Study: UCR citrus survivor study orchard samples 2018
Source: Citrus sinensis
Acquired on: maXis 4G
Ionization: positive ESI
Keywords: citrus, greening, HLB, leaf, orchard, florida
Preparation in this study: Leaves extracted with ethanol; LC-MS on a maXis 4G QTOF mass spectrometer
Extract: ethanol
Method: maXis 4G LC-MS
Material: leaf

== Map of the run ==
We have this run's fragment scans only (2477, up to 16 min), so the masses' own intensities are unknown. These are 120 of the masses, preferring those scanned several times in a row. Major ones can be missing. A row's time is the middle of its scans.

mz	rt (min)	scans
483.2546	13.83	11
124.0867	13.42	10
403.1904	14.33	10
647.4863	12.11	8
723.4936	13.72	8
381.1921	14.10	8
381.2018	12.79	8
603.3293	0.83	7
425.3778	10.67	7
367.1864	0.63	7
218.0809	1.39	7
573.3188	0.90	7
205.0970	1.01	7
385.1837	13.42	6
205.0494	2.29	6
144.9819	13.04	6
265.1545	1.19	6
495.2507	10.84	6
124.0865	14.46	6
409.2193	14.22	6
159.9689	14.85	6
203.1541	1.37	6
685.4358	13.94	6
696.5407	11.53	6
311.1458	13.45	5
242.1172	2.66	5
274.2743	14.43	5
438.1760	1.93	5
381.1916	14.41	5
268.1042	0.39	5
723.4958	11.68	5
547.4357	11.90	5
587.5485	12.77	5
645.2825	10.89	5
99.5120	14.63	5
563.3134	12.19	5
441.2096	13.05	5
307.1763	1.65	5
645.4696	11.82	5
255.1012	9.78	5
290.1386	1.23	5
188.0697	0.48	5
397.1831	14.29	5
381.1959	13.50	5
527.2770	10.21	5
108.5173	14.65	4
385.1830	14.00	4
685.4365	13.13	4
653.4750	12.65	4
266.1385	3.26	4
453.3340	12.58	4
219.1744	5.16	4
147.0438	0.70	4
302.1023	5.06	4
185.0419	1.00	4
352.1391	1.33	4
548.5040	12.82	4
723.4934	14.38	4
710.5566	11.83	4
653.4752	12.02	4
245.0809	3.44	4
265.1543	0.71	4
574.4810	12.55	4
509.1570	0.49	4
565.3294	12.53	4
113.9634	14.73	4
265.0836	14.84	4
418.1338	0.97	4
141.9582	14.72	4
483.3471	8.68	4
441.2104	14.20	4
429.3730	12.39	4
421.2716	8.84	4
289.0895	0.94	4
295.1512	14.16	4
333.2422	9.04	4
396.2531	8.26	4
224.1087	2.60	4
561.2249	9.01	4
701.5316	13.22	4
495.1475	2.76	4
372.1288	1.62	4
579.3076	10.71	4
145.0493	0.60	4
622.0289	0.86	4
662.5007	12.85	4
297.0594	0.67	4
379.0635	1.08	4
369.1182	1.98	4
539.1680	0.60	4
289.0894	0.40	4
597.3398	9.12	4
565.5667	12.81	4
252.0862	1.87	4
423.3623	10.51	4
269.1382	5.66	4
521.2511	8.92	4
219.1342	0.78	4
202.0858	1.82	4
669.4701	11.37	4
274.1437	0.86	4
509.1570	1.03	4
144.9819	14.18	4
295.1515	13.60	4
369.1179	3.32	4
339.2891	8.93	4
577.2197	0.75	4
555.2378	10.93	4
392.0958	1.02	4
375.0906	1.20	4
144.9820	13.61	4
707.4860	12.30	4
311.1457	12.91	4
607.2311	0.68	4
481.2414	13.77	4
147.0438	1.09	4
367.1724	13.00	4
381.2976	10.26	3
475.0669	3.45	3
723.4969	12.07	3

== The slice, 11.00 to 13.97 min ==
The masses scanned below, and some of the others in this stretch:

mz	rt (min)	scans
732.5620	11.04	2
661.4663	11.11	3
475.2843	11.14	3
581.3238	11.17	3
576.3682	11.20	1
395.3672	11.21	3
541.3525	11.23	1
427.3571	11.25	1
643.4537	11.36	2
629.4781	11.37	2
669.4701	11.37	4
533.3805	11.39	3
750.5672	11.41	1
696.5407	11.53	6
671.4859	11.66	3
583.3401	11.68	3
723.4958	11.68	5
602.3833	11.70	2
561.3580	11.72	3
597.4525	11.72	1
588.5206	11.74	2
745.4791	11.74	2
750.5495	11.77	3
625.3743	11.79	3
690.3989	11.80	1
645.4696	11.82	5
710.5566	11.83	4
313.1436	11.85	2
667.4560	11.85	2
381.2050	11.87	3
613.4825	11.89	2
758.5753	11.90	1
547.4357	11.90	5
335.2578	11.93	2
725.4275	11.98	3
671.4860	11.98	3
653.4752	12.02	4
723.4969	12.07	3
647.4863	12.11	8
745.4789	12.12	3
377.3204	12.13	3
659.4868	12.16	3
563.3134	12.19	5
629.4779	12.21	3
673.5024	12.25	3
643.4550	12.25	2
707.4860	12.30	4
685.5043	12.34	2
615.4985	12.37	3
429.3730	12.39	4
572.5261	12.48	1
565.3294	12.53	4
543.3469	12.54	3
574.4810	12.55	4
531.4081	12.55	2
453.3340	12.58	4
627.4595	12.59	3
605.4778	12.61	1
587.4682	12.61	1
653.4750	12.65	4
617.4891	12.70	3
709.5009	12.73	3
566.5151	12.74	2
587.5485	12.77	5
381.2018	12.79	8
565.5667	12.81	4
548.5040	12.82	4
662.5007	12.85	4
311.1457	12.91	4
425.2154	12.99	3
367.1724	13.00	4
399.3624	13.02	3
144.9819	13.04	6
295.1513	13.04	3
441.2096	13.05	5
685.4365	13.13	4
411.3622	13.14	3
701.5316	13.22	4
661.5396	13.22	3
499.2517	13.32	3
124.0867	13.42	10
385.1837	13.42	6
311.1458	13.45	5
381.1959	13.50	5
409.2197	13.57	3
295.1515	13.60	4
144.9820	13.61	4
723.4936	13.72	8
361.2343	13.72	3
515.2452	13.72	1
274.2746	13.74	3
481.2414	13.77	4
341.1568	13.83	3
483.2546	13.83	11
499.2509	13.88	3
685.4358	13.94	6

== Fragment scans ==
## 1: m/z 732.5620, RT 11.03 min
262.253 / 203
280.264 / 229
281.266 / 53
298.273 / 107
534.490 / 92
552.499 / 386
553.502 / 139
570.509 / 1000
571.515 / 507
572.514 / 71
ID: Assigned product ions: 570.509 C34H68NO5+, 552.499 C34H66NO4+, 280.264 C18H34NO+, 262.253 C18H32N+. C40H78NO10+; most likely C40H77NO10 as [M+H]+. No structure assigned. Estimated probability 0.97.

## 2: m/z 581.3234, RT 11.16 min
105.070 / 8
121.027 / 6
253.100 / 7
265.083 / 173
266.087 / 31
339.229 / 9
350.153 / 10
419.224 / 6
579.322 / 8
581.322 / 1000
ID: Ion formula probably C36H46NaO5+. Estimated probability 0.68.

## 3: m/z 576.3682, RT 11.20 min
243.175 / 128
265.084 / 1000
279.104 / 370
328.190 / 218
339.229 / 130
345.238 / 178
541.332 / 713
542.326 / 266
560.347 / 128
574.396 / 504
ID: Losses from the precursor: H2O + NH3 to 541.332.

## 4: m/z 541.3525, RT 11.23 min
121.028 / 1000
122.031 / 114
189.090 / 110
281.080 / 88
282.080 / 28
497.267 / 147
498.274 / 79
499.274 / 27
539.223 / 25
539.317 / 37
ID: Ion formula probably C33H49O6+. A better scan would help confirm this. Estimated probability 0.74.
Chance of each structure for C33H48O6 [M+H]+: Leptomycin, CCC(C=CC1OC(=O)C=CC1C)=CC(C)CC=CC(C)=CC(C)C(=O)C(C)C(O)C(C)CC(C)=CC(=O)O, p=0.20; other, p=0.80

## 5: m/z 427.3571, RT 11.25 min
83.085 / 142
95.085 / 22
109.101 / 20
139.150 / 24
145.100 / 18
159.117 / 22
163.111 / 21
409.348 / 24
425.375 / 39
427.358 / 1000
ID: Composition C29H47O2+; not identified further. Estimated probability 0.94. Class: Steroids and steroid derivatives.
Chance of each structure for C29H46O2 [M+H]+: CC1(C)CCC2(C)CCC3=C(C(=O)CC4C3(C)CCC3C(C)(C)C(O)CCC43C)C2C1, p=0.08; 7-Oxostigmasterol, CCC(C=CC(C)C1CCC2C3C(=O)C=C4CC(O)CCC4(C)C3CCC12C)C(C)C, p=0.08; CCC(C)=C(C)CCC(C)C1CCC2C3C(=O)C=C4CC(O)CCC4(C)C3CCC12C, p=0.07; CC(CCC(C)C1CCC2C3C(=O)C=C4CC(O)CCC4(C)C3CCC12C)C1CC1C, p=0.05; other, p=0.72

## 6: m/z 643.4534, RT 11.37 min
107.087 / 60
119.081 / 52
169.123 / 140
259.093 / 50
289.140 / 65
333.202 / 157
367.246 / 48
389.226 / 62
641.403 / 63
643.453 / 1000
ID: Ion formula probably C37H64NaO7+. This ion alone may not settle the call.

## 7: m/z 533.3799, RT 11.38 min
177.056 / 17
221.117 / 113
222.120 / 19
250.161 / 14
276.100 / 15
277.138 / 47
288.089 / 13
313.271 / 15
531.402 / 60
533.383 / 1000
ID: Unknown.

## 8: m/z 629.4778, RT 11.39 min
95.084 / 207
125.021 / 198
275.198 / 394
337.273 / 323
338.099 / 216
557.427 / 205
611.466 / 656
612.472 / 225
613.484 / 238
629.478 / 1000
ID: Losses from the precursor: H2O to 611.466. Ion formula probably C39H65O6+. A better scan would help confirm this.

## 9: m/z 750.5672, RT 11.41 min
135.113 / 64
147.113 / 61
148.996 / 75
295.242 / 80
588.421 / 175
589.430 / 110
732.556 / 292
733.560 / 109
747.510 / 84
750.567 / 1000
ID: Losses from the precursor: H2O to 732.556. Fragment formulas: 732.556 C47H74NO5+, 295.242 C22H31+. Ion formula probably C47H76NO6+. Estimated probability 0.59.

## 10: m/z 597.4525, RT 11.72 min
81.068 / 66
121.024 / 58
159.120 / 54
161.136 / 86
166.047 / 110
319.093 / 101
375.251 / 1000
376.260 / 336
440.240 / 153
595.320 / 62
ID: Ion formula probably C38H61O5+. Estimated probability 0.58.

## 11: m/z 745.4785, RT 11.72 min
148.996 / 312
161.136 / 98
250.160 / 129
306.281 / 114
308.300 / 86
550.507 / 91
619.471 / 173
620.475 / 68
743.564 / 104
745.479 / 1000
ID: Ion formula probably C41H71NaO8P+. This ion alone may not settle the call.

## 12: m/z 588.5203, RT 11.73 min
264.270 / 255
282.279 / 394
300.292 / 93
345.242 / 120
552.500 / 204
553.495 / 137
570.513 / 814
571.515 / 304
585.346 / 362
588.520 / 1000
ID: Losses from the precursor: 2 H2O to 552.500. Ion formula probably C34H70NO6+. A better scan would help confirm this.

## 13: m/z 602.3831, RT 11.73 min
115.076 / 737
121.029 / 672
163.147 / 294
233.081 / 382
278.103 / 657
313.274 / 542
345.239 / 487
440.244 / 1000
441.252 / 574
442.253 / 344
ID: Low-mass fragments fit 163.147 C12H19+.

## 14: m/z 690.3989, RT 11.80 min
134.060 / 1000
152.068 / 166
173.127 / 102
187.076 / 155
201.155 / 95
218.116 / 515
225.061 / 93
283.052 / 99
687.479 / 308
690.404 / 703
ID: No annotation.

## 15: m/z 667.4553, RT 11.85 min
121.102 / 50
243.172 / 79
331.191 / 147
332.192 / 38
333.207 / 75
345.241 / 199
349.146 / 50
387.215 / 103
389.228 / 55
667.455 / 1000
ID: Not annotated.

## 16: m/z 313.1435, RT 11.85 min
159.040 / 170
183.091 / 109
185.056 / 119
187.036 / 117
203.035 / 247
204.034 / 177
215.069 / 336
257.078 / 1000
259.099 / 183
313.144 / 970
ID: Ion formula probably C19H21O4+. Much of the strong signal is not assigned to this ion.

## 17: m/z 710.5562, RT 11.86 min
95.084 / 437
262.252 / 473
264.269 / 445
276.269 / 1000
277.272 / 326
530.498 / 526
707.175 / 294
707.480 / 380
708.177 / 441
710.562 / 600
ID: HexCer 35:3;O2, C41H75NO8, [M+H]+; hexosylceramide by its class-specific fragments.

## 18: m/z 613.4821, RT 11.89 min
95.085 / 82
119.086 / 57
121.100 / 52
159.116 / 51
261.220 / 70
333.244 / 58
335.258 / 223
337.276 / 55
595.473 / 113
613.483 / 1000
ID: Fragment formulas: 595.473 C39H63O4+, 335.258 C21H35O3+, 261.220 C18H29O+, 95.085 C7H11+. C39H65O5+; most likely C39H64O5 as [M+H]+. No structure assigned. Estimated probability 0.96. Class: Glycerolipids.

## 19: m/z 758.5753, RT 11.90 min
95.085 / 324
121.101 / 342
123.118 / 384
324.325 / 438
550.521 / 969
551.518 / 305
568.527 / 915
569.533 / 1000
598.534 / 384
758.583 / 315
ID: Low-mass fragments fit 121.101 C9H13+, 95.085 C7H11+.

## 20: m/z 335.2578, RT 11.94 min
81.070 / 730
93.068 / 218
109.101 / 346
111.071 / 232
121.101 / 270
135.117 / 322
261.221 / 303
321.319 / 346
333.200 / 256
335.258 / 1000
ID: Fragments: 135.117 C10H15+, 109.101 C8H13+, 81.070 C6H9+. Composition C21H35O3+; not identified further. May be an in-source fragment.

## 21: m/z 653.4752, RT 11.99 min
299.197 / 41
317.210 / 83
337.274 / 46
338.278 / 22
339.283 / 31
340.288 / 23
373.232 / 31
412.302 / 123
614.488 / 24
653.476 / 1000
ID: Not annotated.

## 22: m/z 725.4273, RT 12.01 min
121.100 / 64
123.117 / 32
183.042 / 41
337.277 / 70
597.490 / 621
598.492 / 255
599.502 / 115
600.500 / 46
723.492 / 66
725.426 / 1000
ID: Ion formula probably C42H61O10+. A better scan would help confirm this.

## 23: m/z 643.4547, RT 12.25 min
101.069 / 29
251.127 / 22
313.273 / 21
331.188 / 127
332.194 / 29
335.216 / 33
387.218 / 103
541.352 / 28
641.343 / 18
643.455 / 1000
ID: Unassigned.

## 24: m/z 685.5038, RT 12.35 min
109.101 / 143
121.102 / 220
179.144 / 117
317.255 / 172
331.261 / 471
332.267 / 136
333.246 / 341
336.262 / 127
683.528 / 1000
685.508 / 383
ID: Ion formula probably C42H69O7+. A better scan would help confirm this. Much of the strong signal is not assigned to this ion.

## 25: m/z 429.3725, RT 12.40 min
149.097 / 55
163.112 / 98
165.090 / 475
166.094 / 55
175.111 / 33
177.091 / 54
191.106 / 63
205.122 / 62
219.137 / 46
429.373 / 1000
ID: Peaks explained: 219.137 C14H19O2+, 205.122 C13H17O2+, 191.106 C12H15O2+, 177.091 C11H13O2+, 165.090 C10H13O2+, 163.112 C11H15O+. Composition C29H49O2+; not identified further. Estimated probability 0.99. Class: Prenol lipids.

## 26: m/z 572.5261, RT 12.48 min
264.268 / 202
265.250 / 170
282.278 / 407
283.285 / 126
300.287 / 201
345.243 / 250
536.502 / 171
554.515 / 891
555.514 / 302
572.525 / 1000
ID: Losses from the precursor: H2O to 554.515. C34H70NO5+; most likely C34H69NO5 as [M+H]+. No structure assigned. A better scan would help confirm this. Estimated probability 0.78.

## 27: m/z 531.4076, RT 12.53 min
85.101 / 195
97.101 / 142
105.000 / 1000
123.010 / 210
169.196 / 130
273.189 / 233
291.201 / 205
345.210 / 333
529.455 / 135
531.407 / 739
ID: Peaks explained: 345.210 C18H33O4S+, 273.189 C15H29O2S+, 123.010 C3H7O3S+, 105.000 C3H5O2S+. C30H58O5S, [M+H]+: CCCCCCCCCCCCOC(=O)CCSCCC(=O)OCCCCCCC(O)CCCCC or an isomer (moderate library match). Chain, branch and double-bond positions are not determined.

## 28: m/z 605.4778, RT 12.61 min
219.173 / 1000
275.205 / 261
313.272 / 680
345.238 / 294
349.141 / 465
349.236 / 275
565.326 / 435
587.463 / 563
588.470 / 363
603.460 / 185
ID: Assigned product ions: 587.463 C37H63O5+, 349.236 C21H33O4+, 313.272 C19H37O3+, 219.173 C15H23O+. Ion formula probably C37H65O6+. Estimated probability 0.82.

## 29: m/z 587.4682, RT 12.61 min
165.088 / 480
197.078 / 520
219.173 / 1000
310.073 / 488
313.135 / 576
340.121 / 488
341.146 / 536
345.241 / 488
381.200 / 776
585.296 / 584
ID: Ion formula probably C37H63O5+. This ion alone may not settle the call. Much of the strong signal is not assigned to this ion.

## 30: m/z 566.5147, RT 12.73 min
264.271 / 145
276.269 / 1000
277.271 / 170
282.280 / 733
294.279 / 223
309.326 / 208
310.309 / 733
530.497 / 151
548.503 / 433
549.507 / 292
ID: C35H68NO4+; most likely C35H67NO4 as [M+H]+. No structure assigned. Estimated probability 0.98.

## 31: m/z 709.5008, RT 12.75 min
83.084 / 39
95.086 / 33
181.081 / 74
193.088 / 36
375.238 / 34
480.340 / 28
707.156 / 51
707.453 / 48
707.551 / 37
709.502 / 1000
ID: Ion formula probably C42H70NaO7+. This ion alone may not settle the call.

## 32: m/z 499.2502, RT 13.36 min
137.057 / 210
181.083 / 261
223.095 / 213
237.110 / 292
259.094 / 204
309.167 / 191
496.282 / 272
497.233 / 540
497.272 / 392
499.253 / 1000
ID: Unassigned.

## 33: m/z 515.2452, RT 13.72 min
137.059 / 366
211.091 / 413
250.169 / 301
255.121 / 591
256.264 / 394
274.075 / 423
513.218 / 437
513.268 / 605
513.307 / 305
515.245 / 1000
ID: Ion formula probably C21H35N6O9+. This spectrum alone may not be enough to confirm it. Estimated probability 0.75.

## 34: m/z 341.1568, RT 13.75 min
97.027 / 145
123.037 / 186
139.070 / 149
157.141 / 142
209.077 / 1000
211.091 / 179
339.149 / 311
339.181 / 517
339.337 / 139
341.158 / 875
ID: Ion formula probably C15H26NaO7+. This spectrum alone may not be enough to confirm it.

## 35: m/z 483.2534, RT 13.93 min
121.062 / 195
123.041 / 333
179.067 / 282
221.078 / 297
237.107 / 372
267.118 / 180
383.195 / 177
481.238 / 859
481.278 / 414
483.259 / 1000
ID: No confident match or formula.

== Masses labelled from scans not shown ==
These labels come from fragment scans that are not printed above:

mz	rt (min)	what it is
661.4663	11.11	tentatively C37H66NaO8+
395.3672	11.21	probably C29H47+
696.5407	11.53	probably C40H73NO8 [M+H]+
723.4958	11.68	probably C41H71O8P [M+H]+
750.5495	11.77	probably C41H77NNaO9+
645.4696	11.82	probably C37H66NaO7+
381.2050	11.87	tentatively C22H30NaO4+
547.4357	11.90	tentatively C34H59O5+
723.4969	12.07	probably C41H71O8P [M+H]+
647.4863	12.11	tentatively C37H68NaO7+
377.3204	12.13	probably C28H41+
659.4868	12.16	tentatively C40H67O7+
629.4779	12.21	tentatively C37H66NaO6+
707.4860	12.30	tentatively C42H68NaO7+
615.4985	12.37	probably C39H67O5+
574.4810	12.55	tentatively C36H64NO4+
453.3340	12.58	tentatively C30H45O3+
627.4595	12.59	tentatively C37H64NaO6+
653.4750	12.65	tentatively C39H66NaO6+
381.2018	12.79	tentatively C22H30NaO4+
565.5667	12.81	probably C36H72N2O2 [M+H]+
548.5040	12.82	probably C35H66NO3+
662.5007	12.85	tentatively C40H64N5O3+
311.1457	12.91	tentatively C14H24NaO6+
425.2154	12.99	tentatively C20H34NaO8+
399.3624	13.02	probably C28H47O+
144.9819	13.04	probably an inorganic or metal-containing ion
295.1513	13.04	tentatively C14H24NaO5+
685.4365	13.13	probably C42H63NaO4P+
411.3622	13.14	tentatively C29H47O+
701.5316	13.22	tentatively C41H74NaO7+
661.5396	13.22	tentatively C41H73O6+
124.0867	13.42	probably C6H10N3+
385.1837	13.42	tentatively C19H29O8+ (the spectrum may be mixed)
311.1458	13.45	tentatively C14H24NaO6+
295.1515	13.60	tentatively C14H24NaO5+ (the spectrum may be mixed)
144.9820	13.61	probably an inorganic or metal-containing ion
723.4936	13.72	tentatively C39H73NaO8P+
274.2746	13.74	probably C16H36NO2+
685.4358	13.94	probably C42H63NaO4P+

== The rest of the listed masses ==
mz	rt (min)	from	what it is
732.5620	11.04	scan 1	probably C40H77NO10 [M+H]+
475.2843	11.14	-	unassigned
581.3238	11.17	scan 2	tentatively C36H46NaO5+
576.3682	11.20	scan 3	unassigned
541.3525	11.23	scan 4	tentatively C33H49O6+
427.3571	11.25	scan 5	C29H47O2+
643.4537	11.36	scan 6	tentatively C37H64NaO7+
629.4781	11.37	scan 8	tentatively C39H65O6+
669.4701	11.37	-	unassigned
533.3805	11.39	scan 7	unassigned
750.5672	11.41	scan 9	tentatively C47H76NO6+
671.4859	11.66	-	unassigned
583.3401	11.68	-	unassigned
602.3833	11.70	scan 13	unassigned
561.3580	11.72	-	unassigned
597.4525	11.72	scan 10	tentatively C38H61O5+
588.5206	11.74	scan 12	tentatively C34H70NO6+
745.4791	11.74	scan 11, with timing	probably [M+Na]+ of the molecule that gives 723.4958 (C41H71O8P)
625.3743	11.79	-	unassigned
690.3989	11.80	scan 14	unassigned
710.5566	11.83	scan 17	HexCer 35:3;O2, C41H75NO8 [M+H]+
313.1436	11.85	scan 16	tentatively C19H21O4+ (the spectrum may be mixed)
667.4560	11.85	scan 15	unassigned
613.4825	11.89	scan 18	probably C39H64O5 [M+H]+
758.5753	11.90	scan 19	unassigned
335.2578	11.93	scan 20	probably C21H35O3+
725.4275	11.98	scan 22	tentatively C42H61O10+
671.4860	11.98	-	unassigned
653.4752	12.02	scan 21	unassigned
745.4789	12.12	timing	probably [M+Na]+ of the molecule that gives 723.4969 (C41H71O8P)
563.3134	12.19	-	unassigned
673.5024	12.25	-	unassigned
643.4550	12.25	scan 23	unassigned
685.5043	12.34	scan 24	tentatively C42H69O7+ (the spectrum may be mixed)
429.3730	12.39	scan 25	C29H49O2+
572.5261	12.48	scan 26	probably C34H69NO5 [M+H]+
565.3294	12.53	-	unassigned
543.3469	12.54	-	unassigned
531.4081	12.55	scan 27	tentatively CCCCCCCCCCCCOC(=O)CCSCCC(=O)OCCCCCCC(O)CCCCC or an isomer, C30H58O5S [M+H]+, usually a lab contaminant
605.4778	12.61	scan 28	tentatively C37H65O6+
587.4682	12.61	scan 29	tentatively C37H63O5+ (the spectrum may be mixed)
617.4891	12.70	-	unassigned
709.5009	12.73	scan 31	tentatively C42H70NaO7+
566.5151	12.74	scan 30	probably C35H67NO4 [M+H]+
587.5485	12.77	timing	probably [M+Na]+ of the molecule that gives 565.5667 (C36H72N2O2)
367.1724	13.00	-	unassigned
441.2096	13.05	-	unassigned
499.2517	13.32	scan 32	unassigned
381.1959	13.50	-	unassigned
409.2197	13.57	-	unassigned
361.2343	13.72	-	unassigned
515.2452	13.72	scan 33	tentatively C21H35N6O9+
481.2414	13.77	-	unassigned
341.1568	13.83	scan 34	tentatively C15H26NaO7+
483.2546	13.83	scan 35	unassigned
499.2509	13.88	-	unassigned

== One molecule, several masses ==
- At 11.68 min, 2 masses probably come from one molecule, C41H71O8P: 723.4958 [M+H]+ and 745.4791 [M+Na]+.
- At 12.07 min, 2 masses probably come from one molecule, C41H71O8P: 723.4969 [M+H]+ and 745.4789 [M+Na]+.
- At 12.81 min, 2 masses probably come from one molecule, C36H72N2O2: 565.5667 [M+H]+ and 587.5485 [M+Na]+.